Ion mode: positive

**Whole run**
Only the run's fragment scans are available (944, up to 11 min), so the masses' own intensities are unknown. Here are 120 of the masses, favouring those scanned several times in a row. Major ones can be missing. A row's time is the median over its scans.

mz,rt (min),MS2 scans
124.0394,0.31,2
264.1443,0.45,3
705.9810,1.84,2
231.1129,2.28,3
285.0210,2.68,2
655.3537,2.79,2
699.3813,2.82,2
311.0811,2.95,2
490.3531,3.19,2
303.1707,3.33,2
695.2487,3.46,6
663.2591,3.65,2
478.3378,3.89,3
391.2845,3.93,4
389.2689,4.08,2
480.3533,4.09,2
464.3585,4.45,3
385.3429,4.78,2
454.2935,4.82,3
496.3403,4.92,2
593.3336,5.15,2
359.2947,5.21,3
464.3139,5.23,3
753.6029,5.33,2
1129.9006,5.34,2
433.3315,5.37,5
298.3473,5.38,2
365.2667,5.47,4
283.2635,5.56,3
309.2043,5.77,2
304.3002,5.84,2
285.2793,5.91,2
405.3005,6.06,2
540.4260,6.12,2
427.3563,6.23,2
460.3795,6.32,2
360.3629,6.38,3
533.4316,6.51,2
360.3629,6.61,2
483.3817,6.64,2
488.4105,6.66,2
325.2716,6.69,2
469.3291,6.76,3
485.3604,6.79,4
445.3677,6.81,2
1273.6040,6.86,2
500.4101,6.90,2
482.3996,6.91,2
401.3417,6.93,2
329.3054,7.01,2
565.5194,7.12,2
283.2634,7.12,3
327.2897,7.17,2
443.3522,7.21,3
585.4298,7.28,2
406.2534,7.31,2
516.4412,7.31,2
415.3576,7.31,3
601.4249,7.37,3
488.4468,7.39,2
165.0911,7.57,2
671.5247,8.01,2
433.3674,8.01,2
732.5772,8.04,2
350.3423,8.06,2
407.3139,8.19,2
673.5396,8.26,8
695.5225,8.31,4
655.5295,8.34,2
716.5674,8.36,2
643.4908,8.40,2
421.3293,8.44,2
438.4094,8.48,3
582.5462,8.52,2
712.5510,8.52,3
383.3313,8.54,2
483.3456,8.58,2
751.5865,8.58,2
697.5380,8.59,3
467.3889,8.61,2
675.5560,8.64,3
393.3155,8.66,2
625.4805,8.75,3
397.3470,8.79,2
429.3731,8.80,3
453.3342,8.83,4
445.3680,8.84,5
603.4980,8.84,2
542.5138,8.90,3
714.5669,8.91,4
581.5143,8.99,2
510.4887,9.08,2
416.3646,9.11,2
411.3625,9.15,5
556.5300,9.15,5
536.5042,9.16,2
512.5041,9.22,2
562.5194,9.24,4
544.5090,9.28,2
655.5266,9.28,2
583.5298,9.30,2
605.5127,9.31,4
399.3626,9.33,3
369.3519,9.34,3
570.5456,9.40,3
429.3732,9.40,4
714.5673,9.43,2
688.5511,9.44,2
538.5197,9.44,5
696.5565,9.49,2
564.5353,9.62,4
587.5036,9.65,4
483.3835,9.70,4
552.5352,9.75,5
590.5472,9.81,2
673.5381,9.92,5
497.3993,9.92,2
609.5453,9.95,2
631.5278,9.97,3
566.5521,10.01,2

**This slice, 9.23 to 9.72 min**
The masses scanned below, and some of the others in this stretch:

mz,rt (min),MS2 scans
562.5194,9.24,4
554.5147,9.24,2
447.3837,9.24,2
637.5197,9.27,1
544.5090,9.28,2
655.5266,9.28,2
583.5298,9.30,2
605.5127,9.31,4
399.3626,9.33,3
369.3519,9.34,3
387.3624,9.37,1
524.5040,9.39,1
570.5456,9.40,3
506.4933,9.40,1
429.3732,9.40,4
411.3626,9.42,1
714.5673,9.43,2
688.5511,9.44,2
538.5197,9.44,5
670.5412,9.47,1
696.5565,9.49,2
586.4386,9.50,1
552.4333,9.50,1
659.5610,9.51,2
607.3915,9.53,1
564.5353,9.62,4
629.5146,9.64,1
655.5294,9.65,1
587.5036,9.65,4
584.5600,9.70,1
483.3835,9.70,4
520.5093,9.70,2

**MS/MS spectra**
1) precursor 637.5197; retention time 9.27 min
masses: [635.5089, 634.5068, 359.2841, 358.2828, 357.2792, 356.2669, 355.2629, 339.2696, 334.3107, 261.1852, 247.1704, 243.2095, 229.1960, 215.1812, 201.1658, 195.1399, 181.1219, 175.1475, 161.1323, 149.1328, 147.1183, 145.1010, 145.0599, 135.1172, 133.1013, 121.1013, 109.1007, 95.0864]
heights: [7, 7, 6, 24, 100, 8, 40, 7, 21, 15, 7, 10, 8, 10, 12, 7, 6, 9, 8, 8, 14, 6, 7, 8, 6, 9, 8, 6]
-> [M+H-H2O]+ of C42H70O5; a weak lead is CCCCCC=CCC=CCCCCCCCC(=O)OC1CCC2(C)C(CCC3C2CC(O)C2(C)C(C(C)CCC(=O)O)CCC32)C1 or something close to it. Estimated probability 0.56.

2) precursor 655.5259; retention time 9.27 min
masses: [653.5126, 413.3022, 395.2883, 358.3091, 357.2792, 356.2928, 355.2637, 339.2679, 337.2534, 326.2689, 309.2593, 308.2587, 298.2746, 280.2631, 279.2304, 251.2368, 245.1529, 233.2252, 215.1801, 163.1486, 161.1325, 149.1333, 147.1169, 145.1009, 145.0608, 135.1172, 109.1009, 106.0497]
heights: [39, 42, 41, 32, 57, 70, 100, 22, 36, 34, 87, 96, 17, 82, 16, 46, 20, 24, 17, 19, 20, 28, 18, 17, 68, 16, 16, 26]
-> Ion C37H71N2O7+, likely [M+H]+ of C37H70N2O7; structure open. Estimated probability 0.96. Likely class: Carboxylic acids and derivatives.

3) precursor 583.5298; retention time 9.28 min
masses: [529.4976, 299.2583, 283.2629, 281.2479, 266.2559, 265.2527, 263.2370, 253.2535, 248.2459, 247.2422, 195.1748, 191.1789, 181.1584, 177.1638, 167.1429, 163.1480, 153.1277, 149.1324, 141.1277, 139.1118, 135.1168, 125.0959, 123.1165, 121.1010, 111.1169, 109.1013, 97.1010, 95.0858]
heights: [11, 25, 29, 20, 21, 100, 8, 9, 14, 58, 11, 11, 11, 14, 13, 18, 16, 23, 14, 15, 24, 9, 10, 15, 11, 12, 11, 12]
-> Ion C36H71O5+, likely [M+H]+ of C36H70O5; structure open. Estimated probability 0.92.
Ranked candidates for C36H70O5 [M+H]+:
  12-(12-hydroxyoctadecanoyloxy)octadecanoic acid, CCCCCCC(O)CCCCCCCCCCC(=O)OC(CCCCCC)CCCCCCCCCCC(=O)O (15%)
  12-(7-hydroxyoctadecanoyloxy)octadecanoic acid, CCCCCCCCCCCC(O)CCCCCC(=O)OC(CCCCCC)CCCCCCCCCCC(=O)O (8%)
  8-hydroxyoctadecanoyl 8-hydroxyoctadecanoate, CCCCCCCCCCC(O)CCCCCCC(=O)OC(=O)CCCCCCC(O)CCCCCCCCCC (5%)
  none of these (72%)

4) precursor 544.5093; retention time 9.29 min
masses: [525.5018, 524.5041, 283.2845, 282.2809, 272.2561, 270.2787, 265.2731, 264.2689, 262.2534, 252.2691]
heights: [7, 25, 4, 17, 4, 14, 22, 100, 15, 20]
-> Lipid: Cer 18:1;O2/18:2 (C36H67NO3, [M+H-H2O]+). Double-bond positions are not determined.

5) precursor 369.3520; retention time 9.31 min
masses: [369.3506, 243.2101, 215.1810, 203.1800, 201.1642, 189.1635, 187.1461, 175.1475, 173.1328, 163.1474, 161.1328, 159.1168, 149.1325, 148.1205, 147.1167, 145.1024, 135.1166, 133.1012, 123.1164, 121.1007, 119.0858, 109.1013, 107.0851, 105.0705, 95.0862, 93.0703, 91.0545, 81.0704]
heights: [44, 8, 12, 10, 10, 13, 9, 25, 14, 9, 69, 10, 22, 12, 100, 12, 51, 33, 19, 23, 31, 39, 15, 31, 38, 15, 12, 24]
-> Composition C27H45+; not identified further. Estimated probability 1.00.

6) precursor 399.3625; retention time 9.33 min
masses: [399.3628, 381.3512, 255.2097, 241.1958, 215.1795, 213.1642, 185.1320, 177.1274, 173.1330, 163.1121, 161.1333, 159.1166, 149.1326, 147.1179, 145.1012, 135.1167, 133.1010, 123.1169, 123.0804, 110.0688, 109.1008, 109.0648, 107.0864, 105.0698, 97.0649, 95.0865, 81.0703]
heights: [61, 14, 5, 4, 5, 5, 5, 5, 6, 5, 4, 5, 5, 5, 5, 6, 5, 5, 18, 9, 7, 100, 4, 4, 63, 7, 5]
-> [M+H]+ of C28H46O; best candidate, uncertain: campest-4-en-3-one, CC(C)C(C)CCC(C)C1CCC2C3CCC4=CC(=O)CCC4(C)C3CCC12C. Estimated probability 0.69.
Ranked candidates for C28H46O [M+H]+:
  campest-4-en-3-one, CC(C)C(C)CCC(C)C1CCC2C3CCC4=CC(=O)CCC4(C)C3CCC12C (69%)
  CCC(C)CCCC(C)C1CCC2C3CCC4=CC(=O)CCC4(C)C3CCC12C (3%)
  none of these (28%)

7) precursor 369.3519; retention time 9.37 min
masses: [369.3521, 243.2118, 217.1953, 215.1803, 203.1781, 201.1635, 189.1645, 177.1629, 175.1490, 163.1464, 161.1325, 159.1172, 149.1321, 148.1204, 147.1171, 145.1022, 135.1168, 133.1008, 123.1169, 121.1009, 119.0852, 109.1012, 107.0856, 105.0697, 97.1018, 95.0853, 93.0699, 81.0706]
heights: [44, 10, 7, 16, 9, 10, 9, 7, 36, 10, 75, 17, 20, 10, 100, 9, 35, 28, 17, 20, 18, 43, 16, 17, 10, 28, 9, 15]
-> Composition C27H45+; not identified further. Estimated probability 1.00. Likely class: Steroids and steroid derivatives. Possibly formed in the source.

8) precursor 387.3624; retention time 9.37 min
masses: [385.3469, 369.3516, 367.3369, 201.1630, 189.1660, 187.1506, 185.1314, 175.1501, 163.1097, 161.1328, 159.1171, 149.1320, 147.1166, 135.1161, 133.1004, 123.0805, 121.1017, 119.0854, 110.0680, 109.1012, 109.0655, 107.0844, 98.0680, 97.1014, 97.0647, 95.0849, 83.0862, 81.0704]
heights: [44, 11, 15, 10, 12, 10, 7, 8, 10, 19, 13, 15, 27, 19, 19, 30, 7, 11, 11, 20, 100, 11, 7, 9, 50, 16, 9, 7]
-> [M+H]+ of C27H46O; probably Cholesterol, CC(C)CCCC(C)C1CCC2C3CC=C4CC(O)CCC4(C)C3CCC12C or a near isomer. Estimated probability 0.78. Likely class: Steroids and steroid derivatives.
Ranked candidates for C27H46O [M+H]+:
  Cholesterol, CC(C)CCCC(C)C1CCC2C3CC=C4CC(O)CCC4(C)C3CCC12C (14%)
  CC(C)CCCC(C)CC1CCC2C1CCC1C2CC=C2CC(O)CCC21C (6%)
  CC(C)CCCC(C)C1CC2C3CC=C4CC(O)CCC4(C)C3CCC2(C)C1 (5%)
  CC(CCC(C)(C)C)C1CCC2C3CC=C4CC(O)CCC4(C)C3CCC12C (4%)
  CCCCCCC(C)C1CCC2C3CC=C4CC(O)CCC4(C)C3CCC12C (4%)
  none of these (67%)

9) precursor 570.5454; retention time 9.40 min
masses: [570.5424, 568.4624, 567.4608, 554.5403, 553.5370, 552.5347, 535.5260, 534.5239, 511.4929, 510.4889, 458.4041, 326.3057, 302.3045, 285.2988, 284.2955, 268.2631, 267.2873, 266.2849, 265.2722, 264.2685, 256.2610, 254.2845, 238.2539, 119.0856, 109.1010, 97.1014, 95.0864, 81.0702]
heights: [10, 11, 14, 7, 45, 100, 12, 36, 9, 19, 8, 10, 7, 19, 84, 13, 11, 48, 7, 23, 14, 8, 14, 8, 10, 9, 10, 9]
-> Ion C35H72NO4+, likely [M+H]+ of C35H71NO4; structure open. A better scan would help confirm this. Estimated probability 0.89.

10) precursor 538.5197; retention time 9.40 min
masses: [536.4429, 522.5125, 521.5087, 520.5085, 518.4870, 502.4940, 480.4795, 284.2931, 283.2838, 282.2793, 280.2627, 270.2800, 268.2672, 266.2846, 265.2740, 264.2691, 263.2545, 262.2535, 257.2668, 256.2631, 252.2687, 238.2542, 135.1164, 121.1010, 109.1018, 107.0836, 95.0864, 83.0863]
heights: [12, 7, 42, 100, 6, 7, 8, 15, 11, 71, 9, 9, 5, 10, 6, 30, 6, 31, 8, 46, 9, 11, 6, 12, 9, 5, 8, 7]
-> Lipid: Cer 34:1;O2 (C34H67NO3, [M+H]+). Only the total of carbons and double bonds is known.

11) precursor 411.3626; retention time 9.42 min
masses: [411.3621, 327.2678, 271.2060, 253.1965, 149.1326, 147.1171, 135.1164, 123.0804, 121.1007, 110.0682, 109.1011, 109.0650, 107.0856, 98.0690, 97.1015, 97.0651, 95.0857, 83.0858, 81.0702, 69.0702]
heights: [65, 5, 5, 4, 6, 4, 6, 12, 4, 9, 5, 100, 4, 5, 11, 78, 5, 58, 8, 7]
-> Ion C29H47O+, likely [M+H]+ of C29H46O; structure open. Estimated probability 0.96.
Ranked candidates for C29H46O [M+H]+:
  Stigmasta-4,22-dien-3-one, CCC(C=CC(C)C1CCC2C3CCC4=CC(=O)CCC4(C)C3CCC12C)C(C)C (21%)
  C=C(CCC(C)C1CCC2C3CCC4=CC(=O)CCC4(C)C3CCC12C)C(C)CC (3%)
  none of these (76%)

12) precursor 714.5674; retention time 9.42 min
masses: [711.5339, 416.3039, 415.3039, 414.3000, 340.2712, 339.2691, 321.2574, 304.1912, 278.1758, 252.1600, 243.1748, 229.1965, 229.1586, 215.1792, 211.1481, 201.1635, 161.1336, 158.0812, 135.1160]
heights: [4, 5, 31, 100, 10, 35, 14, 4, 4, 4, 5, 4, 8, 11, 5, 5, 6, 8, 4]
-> Ion C44H76NO6+, likely [M+H]+ of C44H75NO6; structure open. Estimated probability 0.94.
Ranked candidates for C44H75NO6 [M+H]+:
  CCCCCCCCC=CCCCCCCCC(=O)OC1CCC2(C)C(CCC3C2CC(O)C2(C)C(C(C)CCC(=O)NCC(=O)O)CCC32)C1 (in silico) (14%)
  none of these (86%)

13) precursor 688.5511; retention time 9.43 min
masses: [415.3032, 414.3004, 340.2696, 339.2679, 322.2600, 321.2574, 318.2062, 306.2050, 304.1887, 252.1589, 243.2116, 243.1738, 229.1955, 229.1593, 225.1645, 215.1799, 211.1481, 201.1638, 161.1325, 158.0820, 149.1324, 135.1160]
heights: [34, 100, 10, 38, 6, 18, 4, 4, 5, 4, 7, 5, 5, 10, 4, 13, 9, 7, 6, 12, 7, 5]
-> [M+H]+ of C42H73NO6; a weak lead is CCCCCCCCCCCCCCCC(=O)OC1CCC2(C)C(CCC3C2CC(O)C2(C)C(C(C)CCC(=O)NCC(=O)O)CCC32)C1 or something close to it. Estimated probability 0.52.
Ranked candidates for C42H73NO6 [M+H]+:
  CCCCCCCCCCCCCCCC(=O)OC1CCC2(C)C(CCC3C2CC(O)C2(C)C(C(C)CCC(=O)NCC(=O)O)CCC32)C1 (43%)
  none of these (57%)

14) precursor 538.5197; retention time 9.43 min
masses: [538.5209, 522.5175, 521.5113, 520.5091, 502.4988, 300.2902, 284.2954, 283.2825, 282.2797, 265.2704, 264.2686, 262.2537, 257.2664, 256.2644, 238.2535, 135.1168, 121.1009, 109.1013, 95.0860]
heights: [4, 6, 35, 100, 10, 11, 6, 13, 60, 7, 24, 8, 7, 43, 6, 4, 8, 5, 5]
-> [M+H]+ of Cer 34:1;O2, C34H67NO3. Estimated probability 0.92.

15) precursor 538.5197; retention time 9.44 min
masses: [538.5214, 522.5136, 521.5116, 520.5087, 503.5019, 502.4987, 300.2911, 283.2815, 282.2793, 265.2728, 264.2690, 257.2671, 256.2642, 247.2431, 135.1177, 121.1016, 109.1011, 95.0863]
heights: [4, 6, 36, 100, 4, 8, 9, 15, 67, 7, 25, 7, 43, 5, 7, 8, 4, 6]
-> [M+H]+ of Cer 34:1;O2, C34H67NO3. Estimated probability 0.92.

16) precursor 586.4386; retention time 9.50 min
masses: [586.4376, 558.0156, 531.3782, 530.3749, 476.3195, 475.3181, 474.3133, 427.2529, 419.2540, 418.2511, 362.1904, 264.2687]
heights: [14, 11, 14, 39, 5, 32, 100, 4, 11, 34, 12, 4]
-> Ion C36H61NO3P+, likely [M+H]+ of C36H60NO3P; structure open. Estimated probability 0.81. Likely class: Benzene and substituted derivatives.
Ranked candidates for C36H60NO3P [M+H]+:
  CCCCN(CCCC)P(=O)(Oc1ccc(C(C)(C)C)cc1C(C)(C)C)Oc1ccc(C(C)(C)C)cc1C(C)(C)C (in silico) (11%)
  CC(C)(C)c1cc(C(C)(C)C)c(OP(N)(=O)Oc2c(C(C)(C)C)cc(C(C)(C)C)cc2C(C)(C)C)c(C(C)(C)C)c1 (in silico) (3%)
  none of these (86%)

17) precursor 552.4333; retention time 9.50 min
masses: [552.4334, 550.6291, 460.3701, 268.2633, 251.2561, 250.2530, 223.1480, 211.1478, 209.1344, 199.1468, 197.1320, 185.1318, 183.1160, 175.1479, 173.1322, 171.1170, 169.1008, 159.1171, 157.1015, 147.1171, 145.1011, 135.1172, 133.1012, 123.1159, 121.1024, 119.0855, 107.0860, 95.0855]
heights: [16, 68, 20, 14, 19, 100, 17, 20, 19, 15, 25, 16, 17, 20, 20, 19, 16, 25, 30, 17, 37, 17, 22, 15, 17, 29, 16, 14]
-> Fragments with one fitting formula: 159.1171 C12H15+, 157.1015 C12H13+, 145.1011 C11H13+, 133.1012 C10H13+, 119.0855 C9H11+.

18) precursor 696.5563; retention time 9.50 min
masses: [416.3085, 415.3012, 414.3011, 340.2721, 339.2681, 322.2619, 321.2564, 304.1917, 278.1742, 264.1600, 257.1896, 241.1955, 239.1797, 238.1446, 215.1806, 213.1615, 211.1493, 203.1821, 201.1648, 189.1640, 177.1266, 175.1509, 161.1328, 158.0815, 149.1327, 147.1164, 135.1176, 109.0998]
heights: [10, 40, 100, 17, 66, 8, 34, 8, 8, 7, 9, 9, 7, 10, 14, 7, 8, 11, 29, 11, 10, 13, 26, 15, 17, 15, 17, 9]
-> Comes out with scan 12, and together they fit one molecule, C44H75NO6, as [M+H]+ there and [M+H-H2O]+ here. The ion is then C44H74NO5+.

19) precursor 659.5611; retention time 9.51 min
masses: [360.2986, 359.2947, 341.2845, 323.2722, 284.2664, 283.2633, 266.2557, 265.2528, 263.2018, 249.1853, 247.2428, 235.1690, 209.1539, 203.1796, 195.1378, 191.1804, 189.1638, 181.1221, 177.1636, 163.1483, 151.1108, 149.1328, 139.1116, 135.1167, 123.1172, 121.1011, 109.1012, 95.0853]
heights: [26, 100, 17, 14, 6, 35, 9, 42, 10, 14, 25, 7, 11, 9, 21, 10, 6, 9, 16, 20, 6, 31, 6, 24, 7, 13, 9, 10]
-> Ion C42H75O5+, likely [M+H]+ of C42H74O5; structure open. Estimated probability 0.91.

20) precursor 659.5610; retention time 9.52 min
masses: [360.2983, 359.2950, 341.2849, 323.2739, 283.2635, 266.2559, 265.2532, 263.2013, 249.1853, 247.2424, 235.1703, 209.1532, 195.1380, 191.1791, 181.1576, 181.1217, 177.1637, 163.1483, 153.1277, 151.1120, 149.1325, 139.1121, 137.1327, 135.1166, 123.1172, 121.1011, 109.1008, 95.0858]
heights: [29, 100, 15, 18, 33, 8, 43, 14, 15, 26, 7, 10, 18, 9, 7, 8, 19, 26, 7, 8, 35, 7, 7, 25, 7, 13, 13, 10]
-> Ion C42H75O5+, likely [M+H]+ of C42H74O5; structure open. Estimated probability 0.86.

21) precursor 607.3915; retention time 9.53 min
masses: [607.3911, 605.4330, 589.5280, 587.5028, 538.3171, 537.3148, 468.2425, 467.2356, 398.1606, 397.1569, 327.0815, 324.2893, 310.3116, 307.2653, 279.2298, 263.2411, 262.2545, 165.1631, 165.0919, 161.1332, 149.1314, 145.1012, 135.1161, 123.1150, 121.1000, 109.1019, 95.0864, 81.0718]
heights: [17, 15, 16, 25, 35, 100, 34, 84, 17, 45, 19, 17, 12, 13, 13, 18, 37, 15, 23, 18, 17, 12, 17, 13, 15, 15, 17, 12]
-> Composition C38H56O4P+; not identified further. A better scan would help confirm this.

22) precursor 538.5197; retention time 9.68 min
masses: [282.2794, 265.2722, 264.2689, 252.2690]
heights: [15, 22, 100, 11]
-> Level 3: Cer 18:1;O2/16:0 | C34H67NO3 | [M+H]+.

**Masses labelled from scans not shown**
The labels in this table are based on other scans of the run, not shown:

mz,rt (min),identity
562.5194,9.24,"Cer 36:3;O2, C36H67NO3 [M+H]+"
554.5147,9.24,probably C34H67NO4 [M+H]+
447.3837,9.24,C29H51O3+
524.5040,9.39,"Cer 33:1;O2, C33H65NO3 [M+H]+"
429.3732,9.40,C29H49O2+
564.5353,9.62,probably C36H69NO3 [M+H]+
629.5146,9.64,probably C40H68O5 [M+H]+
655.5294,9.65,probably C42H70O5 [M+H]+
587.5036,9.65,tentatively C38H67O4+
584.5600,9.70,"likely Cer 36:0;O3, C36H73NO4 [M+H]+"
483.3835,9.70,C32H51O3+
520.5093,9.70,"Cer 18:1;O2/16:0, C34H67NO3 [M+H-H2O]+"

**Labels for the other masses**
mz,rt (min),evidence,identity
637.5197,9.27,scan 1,"tentatively CCCCCC=CCC=CCCCCCCCC(=O)OC1CCC2(C)C(CCC3C2CC(O)C2(C)C(C(C)CCC(=O)O)CCC32)C1 or an isomer, C42H70O5 [M+H-H2O]+"
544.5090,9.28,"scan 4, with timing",probably [M+H-H2O]+ of the molecule that gives 562.5194 (Cer 36:3;O2)
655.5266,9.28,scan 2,probably C37H70N2O7 [M+H]+
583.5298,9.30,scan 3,probably C36H70O5 [M+H]+
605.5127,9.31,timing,probably [M+Na]+ of the molecule that gives 583.5298 (C36H70O5)
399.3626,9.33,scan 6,"tentatively campest-4-en-3-one, C28H46O [M+H]+"
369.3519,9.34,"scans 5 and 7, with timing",probably [M+H-H2O]+ of the molecule that gives 387.3624 (likely Cholesterol or an isomer)
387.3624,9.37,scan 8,"likely Cholesterol or an isomer, C27H46O [M+H]+"
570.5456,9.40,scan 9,probably C35H71NO4 [M+H]+
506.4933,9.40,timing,probably [M+H-H2O]+ of the molecule that gives 524.5040 (Cer 33:1;O2)
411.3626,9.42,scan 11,probably C29H46O [M+H]+
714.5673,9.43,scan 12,probably C44H75NO6 [M+H]+
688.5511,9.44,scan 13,"tentatively CCCCCCCCCCCCCCCC(=O)OC1CCC2(C)C(CCC3C2CC(O)C2(C)C(C(C)CCC(=O)NCC(=O)O)CCC32)C1 or an isomer, C42H73NO6 [M+H]+"
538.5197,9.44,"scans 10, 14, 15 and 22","Cer 34:1;O2, C34H67NO3 [M+H]+"
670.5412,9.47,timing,probably [M+H-H2O]+ of the molecule that gives 688.5511 (C42H73NO6)
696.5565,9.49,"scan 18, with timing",probably [M+H-H2O]+ of the molecule that gives 714.5673 (C44H75NO6)
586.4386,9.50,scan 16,probably C36H60NO3P [M+H]+
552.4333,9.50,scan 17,no label
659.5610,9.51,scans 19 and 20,probably C42H74O5 [M+H]+
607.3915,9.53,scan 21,probably C38H56O4P+

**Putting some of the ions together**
- At 9.24 min, 2 masses probably come from one molecule, Cer 36:3;O2 (C36H67NO3): 562.5194 [M+H]+ and 544.5090 [M+H-H2O]+.
- At 9.30 min, 2 masses probably come from one molecule, C36H70O5: 583.5298 [M+H]+ and 605.5127 [M+Na]+.
- At 9.37 min, 2 masses probably come from one molecule, likely Cholesterol or an isomer (C27H46O): 387.3624 [M+H]+ and 369.3519 [M+H-H2O]+.
- At 9.39 min, 2 masses probably come from one molecule, Cer 33:1;O2 (C33H65NO3): 524.5040 [M+H]+ and 506.4933 [M+H-H2O]+.
- At 9.43 min, 2 masses probably come from one molecule, C44H75NO6: 714.5673 [M+H]+ and 696.5565 [M+H-H2O]+.
- At 9.44 min, 2 masses probably come from one molecule, tentatively CCCCCCCCCCCCCCCC(=O)OC1CCC2(C)C(CCC3C2CC(O)C2(C)C(C(C)CCC(=O)NCC(=O)O)CCC32)C1 or an isomer (C42H73NO6): 688.5511 [M+H]+ and 670.5412 [M+H-H2O]+.